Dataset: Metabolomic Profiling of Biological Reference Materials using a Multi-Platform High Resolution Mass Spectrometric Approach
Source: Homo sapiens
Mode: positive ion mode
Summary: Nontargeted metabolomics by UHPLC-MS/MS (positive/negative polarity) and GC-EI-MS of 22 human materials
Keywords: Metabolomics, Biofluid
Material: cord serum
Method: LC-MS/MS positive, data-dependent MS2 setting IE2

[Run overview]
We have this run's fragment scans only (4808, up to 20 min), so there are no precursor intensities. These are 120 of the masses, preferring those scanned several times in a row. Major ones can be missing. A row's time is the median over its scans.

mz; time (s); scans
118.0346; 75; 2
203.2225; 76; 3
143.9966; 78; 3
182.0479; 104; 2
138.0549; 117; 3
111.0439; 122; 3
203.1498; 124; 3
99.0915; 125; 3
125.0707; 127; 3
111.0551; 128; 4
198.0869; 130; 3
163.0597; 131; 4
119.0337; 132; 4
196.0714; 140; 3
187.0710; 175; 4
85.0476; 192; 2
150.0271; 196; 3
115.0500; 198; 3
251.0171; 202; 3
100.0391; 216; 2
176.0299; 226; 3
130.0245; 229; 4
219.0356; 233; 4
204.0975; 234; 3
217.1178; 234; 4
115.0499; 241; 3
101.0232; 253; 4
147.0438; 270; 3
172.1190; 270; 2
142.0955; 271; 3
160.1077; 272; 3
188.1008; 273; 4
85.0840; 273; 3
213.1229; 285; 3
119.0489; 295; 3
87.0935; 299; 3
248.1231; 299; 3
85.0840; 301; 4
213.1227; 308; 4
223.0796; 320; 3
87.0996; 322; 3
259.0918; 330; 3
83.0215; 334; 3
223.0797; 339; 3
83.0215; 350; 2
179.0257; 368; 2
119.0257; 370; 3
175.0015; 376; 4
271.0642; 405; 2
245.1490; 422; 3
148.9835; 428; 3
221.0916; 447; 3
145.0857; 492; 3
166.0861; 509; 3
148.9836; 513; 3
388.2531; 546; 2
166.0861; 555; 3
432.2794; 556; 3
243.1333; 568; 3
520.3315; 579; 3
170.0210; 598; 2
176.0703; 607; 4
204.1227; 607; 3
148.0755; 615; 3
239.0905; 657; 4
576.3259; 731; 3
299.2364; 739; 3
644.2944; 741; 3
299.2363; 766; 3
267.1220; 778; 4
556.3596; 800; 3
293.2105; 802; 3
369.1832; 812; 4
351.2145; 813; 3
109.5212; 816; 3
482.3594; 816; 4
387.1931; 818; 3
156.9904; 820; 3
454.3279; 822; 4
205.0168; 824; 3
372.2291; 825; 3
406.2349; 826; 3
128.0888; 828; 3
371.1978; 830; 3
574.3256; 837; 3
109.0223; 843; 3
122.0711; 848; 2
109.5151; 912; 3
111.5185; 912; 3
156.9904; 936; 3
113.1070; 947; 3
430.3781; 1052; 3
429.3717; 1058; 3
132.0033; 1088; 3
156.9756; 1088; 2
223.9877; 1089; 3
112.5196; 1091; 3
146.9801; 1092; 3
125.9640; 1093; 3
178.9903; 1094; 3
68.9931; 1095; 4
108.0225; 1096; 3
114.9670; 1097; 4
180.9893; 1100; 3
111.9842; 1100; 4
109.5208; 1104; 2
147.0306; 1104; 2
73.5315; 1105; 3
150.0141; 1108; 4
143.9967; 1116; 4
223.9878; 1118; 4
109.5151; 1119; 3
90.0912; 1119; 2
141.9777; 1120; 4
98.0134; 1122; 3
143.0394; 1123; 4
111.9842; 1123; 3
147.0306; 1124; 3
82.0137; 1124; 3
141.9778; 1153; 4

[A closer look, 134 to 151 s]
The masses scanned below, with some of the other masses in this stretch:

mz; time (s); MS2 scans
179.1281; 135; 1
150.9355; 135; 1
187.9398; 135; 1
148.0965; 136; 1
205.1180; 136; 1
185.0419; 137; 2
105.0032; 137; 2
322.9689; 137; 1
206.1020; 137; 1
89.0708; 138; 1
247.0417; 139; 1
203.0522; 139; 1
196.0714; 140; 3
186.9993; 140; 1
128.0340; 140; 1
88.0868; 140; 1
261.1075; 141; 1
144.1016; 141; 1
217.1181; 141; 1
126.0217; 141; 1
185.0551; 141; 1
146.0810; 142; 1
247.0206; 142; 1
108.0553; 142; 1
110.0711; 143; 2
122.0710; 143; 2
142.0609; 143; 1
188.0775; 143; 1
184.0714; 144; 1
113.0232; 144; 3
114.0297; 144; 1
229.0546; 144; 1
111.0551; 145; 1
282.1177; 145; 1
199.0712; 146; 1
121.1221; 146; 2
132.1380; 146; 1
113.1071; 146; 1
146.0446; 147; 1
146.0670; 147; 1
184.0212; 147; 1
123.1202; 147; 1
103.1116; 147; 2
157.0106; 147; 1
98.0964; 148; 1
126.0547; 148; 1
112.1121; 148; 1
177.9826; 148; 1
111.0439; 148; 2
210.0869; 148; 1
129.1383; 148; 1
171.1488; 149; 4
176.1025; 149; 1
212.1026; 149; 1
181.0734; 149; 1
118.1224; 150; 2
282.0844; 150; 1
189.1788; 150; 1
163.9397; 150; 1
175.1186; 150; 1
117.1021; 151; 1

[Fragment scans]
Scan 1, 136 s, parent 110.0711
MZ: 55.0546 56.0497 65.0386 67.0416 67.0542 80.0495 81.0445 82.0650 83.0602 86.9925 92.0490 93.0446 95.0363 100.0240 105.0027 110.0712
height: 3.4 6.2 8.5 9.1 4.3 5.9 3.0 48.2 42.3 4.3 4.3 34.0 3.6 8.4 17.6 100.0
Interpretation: Losses from the precursor: NH3 to 93.0446, HCN to 83.0602. The ion is C5H8N3+.

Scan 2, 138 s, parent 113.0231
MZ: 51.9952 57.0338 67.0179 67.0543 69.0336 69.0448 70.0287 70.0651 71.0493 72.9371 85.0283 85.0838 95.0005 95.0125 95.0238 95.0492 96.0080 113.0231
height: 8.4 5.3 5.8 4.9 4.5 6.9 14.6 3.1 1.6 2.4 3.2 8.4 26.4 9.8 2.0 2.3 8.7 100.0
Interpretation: Losses from the precursor: H2O to 95.0125, CO to 85.0283, CO2 to 69.0336, CH2O2 to 67.0179. Fragments with one fitting formula: 95.0125 C5H3O2+, 85.0283 C4H5O2+, 69.0336 C4H5O+, 67.0179 C4H3O+, 57.0338 C3H5O+.

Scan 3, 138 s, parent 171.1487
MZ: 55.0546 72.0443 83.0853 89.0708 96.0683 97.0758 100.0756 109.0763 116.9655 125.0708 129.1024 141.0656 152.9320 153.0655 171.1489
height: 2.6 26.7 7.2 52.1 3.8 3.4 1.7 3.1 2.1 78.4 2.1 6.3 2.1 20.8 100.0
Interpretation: C9H19N2O+; most likely C9H18N2O as [M+H]+. No structure assigned.

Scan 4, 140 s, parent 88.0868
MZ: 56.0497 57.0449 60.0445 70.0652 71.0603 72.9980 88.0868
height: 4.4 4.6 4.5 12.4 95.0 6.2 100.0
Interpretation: C3H10N3+; most likely C3H9N3 as [M+H]+. No structure assigned.

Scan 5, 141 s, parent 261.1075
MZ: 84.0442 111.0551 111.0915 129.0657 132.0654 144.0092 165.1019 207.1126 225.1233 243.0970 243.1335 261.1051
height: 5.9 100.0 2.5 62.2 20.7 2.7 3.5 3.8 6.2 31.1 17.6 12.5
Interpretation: C10H17N2O6+; most likely C10H16N2O6 as [M+H]+. No structure assigned.
Structure candidates for C10H16N2O6 [M+H]+, most likely first: CC1=CN(C2OC(CO)C(O)C2O)C(O)NC1=O 48%; O=C1NCC(O)C=CN1C1OC(CO)C(O)C1O 21%; O=C1NC(CO)C=CN1C1OC(CO)C(O)C1O 5%; none of these 26%

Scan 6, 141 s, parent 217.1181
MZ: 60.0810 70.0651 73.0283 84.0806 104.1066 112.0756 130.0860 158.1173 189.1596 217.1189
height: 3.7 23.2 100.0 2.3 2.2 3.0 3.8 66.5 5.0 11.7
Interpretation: C9H17N2O4+; most likely C9H16N2O4 as [M+H]+. No structure assigned. Likely class: Carboxylic acids and derivatives.
Structure candidates for C9H16N2O4 [M+H]+, most likely first: 2,5-Bis(acetylamino)pentanoic acid, CC(=O)NCCCC(NC(C)=O)C(=O)O 41%; prolylthreonine, CC(O)C(NC(=O)C1CCCN1)C(=O)O 7%; none of these 52%

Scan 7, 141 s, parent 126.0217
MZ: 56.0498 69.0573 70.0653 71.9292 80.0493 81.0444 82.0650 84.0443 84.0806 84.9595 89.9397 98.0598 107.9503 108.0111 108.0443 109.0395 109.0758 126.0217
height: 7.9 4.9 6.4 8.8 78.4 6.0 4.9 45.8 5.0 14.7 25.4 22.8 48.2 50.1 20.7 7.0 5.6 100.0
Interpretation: Losses from the precursor: H2O to 108.0111. The ion is C2H8NO3S+.

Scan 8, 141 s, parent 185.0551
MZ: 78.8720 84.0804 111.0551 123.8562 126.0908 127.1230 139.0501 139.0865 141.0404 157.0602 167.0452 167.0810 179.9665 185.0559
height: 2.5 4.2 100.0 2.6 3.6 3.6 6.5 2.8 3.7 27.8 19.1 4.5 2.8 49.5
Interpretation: The ion is C7H9N2O4+.

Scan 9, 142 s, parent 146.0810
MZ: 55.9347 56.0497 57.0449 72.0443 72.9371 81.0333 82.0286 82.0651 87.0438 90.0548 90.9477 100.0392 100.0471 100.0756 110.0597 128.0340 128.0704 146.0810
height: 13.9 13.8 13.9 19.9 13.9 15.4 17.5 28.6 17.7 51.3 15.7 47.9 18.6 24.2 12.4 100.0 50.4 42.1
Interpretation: Losses from the precursor: H2O to 128.0704, CH2O2 to 100.0756, C2H6O to 100.0392, CH2O2 + H2O to 82.0651. C6H12NO3+; most likely C6H11NO3 as [M+H]+. No structure assigned.

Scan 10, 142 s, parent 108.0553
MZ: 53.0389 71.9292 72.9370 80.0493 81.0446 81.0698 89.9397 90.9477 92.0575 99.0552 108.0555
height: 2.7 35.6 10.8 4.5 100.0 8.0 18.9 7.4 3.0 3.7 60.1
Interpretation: Losses from the precursor: HCN to 81.0446. C5H6N3+; most likely C5H5N3 as [M+H]+. No structure assigned.
Structure candidates for C5H5N3 [M+H]+, most likely first: 2-(1H-pyrazol-5-yl)acetonitrile, N#CCc1ccn[nH]1 7%; 2-(1H-imidazol-5-yl)acetonitrile, N#CCc1cnc[nH]1 7%; none of these 86%

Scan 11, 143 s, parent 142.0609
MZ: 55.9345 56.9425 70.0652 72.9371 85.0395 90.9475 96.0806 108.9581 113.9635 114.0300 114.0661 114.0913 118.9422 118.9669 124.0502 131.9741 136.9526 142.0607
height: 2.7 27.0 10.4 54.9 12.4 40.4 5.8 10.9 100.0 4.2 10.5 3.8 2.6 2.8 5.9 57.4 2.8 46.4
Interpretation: Likely inorganic or metal-containing ion.

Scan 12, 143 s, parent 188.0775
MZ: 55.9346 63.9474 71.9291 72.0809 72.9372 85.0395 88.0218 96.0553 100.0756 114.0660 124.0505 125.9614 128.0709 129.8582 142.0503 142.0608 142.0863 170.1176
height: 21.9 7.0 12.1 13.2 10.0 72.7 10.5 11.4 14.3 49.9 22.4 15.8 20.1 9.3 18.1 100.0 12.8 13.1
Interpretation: Fragments with one fitting formula: 142.0608 C5H8N3O2+, 128.0709 C6H10NO2+, 124.0505 C5H6N3O+, 114.0660 C4H8N3O+, 85.0395 C3H5N2O+. Ranked ion formulas (unconfirmed): C5H10N5O3+ 0.34.

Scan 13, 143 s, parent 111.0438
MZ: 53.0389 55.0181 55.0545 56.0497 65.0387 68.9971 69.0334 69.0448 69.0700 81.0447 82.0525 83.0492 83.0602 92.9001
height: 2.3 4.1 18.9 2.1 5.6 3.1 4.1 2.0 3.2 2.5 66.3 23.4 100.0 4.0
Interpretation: Losses from the precursor: CO to 83.0492. Ion formula probably C6H7O2+.

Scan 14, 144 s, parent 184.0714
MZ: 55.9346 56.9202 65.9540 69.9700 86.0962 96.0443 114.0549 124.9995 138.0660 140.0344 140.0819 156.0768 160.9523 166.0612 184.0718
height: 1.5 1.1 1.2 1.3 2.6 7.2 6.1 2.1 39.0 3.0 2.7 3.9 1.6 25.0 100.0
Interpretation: C7H10N3O3+; most likely C7H9N3O3 as [M+H]+. No structure assigned.

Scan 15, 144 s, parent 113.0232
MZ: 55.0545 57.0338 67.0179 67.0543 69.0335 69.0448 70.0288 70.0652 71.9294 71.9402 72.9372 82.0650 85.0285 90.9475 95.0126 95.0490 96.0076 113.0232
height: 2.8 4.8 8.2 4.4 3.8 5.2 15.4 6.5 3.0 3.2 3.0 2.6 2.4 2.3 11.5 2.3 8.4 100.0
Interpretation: Losses from the precursor: H2O to 95.0126, CO to 85.0285, CO2 to 69.0335, CH2O2 to 67.0179. Fragments with one fitting formula: 95.0126 C5H3O2+, 85.0285 C4H5O2+, 69.0335 C4H5O+, 67.0179 C4H3O+, 57.0338 C3H5O+.

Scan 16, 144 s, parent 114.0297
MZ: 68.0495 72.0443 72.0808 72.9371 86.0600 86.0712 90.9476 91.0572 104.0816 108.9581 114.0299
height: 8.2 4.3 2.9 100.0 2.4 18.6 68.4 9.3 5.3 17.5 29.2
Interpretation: Unknown.

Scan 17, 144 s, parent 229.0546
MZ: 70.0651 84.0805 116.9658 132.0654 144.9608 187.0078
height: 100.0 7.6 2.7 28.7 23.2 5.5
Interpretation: Not annotated.

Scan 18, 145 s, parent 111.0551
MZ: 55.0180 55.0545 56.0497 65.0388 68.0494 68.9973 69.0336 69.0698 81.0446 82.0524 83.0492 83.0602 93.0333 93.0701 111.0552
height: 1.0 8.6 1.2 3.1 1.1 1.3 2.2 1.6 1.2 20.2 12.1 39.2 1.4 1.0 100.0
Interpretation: C5H7N2O+; most likely C5H6N2O as [M+H]+. No structure assigned. Likely class: Azoles.
Structure candidates for C5H6N2O [M+H]+, most likely first: Imidazole-4-acetaldehyde, O=CCc1c[nH]cn1 41%; 1,2-dihydropyrazine-2-carbaldehyde, O=CC1C=NC=CN1 4%; none of these 55%

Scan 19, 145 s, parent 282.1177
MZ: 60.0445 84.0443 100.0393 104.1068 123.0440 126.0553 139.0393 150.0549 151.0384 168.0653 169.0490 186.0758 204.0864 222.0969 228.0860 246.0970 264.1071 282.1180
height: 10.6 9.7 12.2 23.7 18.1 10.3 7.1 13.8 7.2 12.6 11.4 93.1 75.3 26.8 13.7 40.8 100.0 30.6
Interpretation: C10H20NO8+; most likely C10H19NO8 as [M+H]+. No structure assigned.
Structure candidates for C10H19NO8 [M+H]+, most likely first: 4-acetamido-3,5,6,7,8-pentahydroxyoctanoic acid, CC(=O)NC(C(O)CC(=O)O)C(O)C(O)C(O)CO 18%; none of these 82%

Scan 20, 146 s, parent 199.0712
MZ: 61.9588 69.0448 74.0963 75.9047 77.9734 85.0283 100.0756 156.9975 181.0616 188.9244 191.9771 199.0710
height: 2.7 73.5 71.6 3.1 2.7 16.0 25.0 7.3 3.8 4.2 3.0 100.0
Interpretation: C8H11N2O4+; most likely C8H10N2O4 as [M+H]+. No structure assigned.
Structure candidates for C8H10N2O4 [M+H]+, most likely first: 3-imidazol-1-ylpentanedioic acid, O=C(O)CC(CC(=O)O)n1ccnc1 27%; none of these 73%

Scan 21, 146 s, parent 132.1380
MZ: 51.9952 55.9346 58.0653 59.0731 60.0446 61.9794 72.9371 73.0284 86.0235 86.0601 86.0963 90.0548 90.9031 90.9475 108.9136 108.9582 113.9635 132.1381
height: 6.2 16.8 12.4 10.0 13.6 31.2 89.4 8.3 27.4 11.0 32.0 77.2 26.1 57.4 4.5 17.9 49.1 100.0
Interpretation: Losses from the precursor: C2H6O to 86.0963. C7H18NO+; most likely C7H17NO as [M+H]+. No structure assigned.

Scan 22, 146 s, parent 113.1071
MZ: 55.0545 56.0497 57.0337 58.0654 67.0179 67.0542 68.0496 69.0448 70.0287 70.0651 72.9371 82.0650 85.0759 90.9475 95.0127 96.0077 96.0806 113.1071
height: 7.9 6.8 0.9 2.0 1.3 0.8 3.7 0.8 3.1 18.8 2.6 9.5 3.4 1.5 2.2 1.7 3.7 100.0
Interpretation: C6H13N2+; most likely C6H12N2 as [M+H]+. No structure assigned.

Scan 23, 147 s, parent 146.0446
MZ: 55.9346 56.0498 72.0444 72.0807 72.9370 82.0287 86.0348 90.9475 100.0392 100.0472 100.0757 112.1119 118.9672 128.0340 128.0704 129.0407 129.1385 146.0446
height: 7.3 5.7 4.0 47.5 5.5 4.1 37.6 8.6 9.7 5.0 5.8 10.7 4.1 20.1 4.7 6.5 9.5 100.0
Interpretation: Losses from the precursor: H2O to 128.0340, CH2O2 to 100.0392. Ion formula probably C5H8NO4+.

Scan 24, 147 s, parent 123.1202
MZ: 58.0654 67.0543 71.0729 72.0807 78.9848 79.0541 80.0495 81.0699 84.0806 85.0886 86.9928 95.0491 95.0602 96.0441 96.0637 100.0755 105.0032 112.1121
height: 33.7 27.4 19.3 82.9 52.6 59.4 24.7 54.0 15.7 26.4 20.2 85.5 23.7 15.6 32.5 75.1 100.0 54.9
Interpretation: No confident match or formula.

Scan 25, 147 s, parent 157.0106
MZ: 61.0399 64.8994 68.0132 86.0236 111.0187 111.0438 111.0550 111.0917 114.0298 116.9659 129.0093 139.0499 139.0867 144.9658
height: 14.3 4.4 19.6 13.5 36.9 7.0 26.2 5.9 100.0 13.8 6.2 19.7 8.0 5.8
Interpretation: Fragments with one fitting formula: 111.0187 C4H3N2O2+.

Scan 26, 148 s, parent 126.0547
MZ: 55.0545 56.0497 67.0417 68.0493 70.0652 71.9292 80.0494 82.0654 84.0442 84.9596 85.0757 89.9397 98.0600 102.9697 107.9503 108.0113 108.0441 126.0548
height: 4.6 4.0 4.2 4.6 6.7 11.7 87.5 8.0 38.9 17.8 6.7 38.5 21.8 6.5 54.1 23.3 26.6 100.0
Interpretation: The ion is C6H8NO2+.

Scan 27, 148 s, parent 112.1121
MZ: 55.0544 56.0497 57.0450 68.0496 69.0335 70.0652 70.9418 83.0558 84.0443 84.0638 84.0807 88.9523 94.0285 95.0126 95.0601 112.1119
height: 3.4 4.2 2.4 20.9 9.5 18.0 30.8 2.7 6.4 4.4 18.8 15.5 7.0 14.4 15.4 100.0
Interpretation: Losses from the precursor: C2H4 to 84.0807, C3H6 to 70.0652, C4H8 to 56.0497. Ion formula probably C7H14N+.

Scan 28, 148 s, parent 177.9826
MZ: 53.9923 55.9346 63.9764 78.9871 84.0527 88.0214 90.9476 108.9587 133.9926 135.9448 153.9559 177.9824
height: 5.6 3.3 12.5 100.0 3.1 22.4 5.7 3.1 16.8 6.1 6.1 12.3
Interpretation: Likely inorganic or metal-containing ion.

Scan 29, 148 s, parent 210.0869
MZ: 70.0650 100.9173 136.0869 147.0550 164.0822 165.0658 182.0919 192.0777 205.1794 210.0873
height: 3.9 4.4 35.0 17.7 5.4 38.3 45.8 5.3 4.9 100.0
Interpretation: C9H12N3O3+; most likely C9H11N3O3 as [M+H]+. No structure assigned.

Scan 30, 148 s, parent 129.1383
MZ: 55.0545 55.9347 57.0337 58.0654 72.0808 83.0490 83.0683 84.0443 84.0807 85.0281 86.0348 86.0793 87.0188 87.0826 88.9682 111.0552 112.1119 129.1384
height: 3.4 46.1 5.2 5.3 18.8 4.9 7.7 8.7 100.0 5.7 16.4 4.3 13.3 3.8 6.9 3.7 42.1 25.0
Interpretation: C7H17N2+; most likely C7H16N2 as [M+H]+. No structure assigned. Likely class: Organonitrogen compounds.
Structure candidates for C7H16N2 [M+H]+, most likely first: N'-(cyclopropylmethyl)propane-1,3-diamine, NCCCNCC1CC1 14%; N'-[(E)-but-2-enyl]propane-1,3-diamine, CC=CCNCCCN 8%; none of these 78%

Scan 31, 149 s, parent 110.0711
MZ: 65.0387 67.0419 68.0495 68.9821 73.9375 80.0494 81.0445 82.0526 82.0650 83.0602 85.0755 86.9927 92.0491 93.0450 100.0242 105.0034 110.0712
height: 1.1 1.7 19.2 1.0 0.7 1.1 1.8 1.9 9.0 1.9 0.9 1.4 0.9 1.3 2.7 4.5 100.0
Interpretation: C5H8N3+; most likely C5H7N3 as [M+H]+. No structure assigned.

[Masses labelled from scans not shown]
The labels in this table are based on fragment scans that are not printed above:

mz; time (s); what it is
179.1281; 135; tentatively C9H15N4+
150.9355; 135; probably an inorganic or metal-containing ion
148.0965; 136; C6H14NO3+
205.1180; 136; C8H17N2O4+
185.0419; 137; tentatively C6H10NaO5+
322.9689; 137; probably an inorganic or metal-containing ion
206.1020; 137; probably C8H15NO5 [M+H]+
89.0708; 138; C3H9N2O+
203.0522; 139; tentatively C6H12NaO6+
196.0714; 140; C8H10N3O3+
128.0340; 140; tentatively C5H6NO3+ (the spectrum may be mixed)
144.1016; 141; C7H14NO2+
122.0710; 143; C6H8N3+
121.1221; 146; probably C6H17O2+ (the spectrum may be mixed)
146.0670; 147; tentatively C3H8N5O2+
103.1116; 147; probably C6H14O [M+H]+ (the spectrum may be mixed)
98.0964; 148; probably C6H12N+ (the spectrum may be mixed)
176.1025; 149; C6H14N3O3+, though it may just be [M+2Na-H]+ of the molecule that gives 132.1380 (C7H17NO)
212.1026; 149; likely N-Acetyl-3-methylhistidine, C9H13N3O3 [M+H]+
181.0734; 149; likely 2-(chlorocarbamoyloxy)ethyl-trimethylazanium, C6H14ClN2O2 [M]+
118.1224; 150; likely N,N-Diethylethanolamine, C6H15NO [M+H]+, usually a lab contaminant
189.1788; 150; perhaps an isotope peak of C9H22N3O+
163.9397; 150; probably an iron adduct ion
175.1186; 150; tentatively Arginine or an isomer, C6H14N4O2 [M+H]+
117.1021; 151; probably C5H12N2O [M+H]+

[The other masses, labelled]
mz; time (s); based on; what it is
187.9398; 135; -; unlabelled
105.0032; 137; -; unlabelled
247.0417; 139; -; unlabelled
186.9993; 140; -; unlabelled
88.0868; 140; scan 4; probably C3H9N3 [M+H]+
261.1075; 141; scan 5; probably C10H16N2O6 [M+H]+
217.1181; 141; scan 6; probably C9H16N2O4 [M+H]+
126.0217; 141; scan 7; probably C2H8NO3S+
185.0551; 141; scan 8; C7H9N2O4+
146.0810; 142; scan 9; probably C6H11NO3 [M+H]+
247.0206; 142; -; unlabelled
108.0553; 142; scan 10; probably C5H5N3 [M+H]+
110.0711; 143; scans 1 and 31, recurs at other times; probably C5H7N3 [M+H]+ (perhaps background, or a peak's tail)
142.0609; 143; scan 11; probably an inorganic or metal-containing ion
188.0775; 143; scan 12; unlabelled
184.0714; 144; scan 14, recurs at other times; probably C7H9N3O3 [M+H]+ (perhaps background, or a peak's tail)
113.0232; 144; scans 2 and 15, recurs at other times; unlabelled (perhaps background, or a peak's tail)
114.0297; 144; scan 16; unlabelled
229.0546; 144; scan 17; unlabelled
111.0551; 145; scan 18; probably C5H6N2O [M+H]+
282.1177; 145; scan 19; probably C10H19NO8 [M+H]+
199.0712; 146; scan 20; probably C8H10N2O4 [M+H]+
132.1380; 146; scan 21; probably C7H17NO [M+H]+
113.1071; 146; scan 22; probably C6H12N2 [M+H]+
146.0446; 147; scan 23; tentatively C5H8NO4+
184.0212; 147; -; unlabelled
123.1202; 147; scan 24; unlabelled
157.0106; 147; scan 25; unlabelled
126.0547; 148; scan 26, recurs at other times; C6H8NO2+ (perhaps background, or a peak's tail)
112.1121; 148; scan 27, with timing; probably [M+H-NH3]+ of the molecule that gives 129.1383 (C7H16N2)
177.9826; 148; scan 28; probably an inorganic or metal-containing ion
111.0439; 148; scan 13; tentatively C6H7O2+
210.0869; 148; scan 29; probably C9H11N3O3 [M+H]+
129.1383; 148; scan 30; probably C7H16N2 [M+H]+
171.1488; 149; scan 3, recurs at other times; probably C9H18N2O [M+H]+ (perhaps background, or a peak's tail)
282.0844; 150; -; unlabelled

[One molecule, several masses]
- At 148 s, 2 masses probably come from one molecule, C7H16N2: 129.1383 [M+H]+ and 112.1121 [M+H-NH3]+.